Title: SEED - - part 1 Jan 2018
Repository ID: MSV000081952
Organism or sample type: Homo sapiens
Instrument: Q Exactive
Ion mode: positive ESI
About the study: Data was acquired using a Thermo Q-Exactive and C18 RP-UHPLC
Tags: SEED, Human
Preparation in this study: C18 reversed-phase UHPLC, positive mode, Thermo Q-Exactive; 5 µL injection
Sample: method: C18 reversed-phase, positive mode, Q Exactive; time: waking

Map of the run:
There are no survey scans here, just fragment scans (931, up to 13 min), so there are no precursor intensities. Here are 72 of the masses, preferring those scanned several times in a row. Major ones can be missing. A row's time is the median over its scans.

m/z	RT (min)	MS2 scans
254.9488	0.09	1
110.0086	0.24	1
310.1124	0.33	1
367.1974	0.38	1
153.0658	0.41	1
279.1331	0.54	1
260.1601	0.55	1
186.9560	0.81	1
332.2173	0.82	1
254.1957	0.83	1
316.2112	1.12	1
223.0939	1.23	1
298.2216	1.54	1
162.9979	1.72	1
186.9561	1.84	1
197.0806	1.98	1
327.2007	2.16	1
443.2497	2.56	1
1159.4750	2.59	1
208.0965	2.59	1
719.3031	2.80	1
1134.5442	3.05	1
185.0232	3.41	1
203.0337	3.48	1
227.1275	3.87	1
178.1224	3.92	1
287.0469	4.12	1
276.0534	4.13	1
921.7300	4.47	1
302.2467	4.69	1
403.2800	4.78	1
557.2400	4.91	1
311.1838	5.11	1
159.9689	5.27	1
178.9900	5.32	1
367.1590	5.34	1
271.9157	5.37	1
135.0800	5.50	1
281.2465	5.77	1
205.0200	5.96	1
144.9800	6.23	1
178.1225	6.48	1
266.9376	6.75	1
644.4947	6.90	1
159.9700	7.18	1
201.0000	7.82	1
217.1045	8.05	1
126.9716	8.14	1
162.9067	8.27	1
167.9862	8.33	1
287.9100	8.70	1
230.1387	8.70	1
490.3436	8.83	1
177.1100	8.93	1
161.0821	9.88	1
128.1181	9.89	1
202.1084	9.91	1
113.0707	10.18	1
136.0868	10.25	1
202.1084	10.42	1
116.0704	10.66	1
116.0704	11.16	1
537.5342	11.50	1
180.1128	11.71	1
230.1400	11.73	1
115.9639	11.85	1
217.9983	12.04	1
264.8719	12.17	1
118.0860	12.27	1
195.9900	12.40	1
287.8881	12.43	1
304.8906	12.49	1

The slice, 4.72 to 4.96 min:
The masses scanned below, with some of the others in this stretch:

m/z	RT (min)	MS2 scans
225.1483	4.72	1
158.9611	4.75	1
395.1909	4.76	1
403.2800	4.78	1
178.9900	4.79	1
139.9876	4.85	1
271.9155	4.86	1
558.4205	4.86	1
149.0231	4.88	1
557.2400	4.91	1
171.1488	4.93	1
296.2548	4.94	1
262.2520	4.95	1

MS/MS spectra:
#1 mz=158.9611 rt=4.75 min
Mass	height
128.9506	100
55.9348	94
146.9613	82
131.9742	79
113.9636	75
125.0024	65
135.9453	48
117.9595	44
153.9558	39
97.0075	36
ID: Likely inorganic or metal-containing ion.

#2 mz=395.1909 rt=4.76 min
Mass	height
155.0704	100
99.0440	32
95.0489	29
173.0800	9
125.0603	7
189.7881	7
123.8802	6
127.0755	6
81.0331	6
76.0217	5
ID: Ion C17H31O10+, likely [M+H]+ of C17H30O10; structure open.
Fragment ions: 81.0331: C5H5O+; 95.0489: C6H7O+; 99.0440: C5H7O2+; 125.0603: C7H9O2+; 127.0755: C7H11O2+; 155.0704: C8H11O3+; 173.0800: C8H13O4+
Possible structures for C17H30O10 [M+H]+ (probability): COCC1OC(OC2C3COC(O3)C(OC)C2OC)C(OC)C(OC)C1O (in silico) (0.10); COCC1OC(OC2C3COC(O3)C(O)C2OC)C(OC)C(OC)C1OC (in silico) (0.03); COCC1OC(OC2C=C(OC)C(O)OC2CO)C(OC)C(OC)C1OC (0.03); COCC1OC(OC2C3COC(O3)C(OC)C2OC)C(O)C(OC)C1OC (in silico) (0.03); something else (0.81)

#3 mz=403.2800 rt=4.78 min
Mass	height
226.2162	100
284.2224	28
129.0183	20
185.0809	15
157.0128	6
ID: Tentatively CCCCCCCCCCCC(=O)NCCN(CCOCC(=O)O)CC(=O)O or a related isomer (C20H38N2O6, [M+H]+).
Fragment ions: 129.0183: C5H5O4+; 157.0128: C6H5O5+; 185.0809: C9H13O4+; 226.2162: C14H28NO+; 284.2224: C16H30NO3+

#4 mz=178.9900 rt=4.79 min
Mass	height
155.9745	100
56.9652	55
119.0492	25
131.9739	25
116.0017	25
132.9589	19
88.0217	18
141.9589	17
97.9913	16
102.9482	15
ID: Likely inorganic or metal-containing ion.

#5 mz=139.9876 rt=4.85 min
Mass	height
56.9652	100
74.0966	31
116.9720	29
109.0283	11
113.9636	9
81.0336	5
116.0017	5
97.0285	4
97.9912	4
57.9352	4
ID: Likely inorganic or metal-containing ion. A better scan would help confirm this.

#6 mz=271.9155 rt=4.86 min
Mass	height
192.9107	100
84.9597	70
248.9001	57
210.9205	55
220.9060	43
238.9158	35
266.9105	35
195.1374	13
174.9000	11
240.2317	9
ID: Likely inorganic or metal-containing ion.

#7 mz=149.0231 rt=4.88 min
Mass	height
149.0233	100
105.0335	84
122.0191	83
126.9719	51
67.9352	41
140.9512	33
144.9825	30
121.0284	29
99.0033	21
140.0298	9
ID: Composition C8H5O3+; not identified further. A better scan would help confirm this.

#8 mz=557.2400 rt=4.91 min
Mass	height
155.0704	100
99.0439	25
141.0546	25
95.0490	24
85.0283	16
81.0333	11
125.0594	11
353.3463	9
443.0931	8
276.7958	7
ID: By mass alone: 155.0704 C8H11O3+, 141.0546 C7H9O3+, 125.0594 C7H9O2+, 99.0439 C5H7O2+, 95.0490 C6H7O+, 85.0283 C4H5O2+, 81.0333 C5H5O+. Formula candidates: C27H41O10S+ 0.33.

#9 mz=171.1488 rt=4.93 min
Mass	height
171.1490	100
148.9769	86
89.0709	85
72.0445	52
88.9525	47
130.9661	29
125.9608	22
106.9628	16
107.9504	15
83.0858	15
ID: Composition C9H19N2O+; not identified further.

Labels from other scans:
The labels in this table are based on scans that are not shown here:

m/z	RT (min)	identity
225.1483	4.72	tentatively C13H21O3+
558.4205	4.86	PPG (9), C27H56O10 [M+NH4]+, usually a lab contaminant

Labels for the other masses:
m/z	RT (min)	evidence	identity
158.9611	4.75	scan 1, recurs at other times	probably an inorganic or metal-containing ion (perhaps background, or a peak's tail)
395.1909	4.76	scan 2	probably C17H30O10 [M+H]+
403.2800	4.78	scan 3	tentatively CCCCCCCCCCCC(=O)NCCN(CCOCC(=O)O)CC(=O)O or an isomer, C20H38N2O6 [M+H]+, usually a lab contaminant
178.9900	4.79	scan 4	probably an inorganic or metal-containing ion
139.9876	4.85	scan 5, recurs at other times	probably an inorganic or metal-containing ion (perhaps background, or a peak's tail)
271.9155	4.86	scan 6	probably an inorganic or metal-containing ion
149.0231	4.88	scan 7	probably C8H5O3+
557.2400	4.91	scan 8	unassigned
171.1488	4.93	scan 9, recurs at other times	probably C9H19N2O+ (perhaps background, or a peak's tail)
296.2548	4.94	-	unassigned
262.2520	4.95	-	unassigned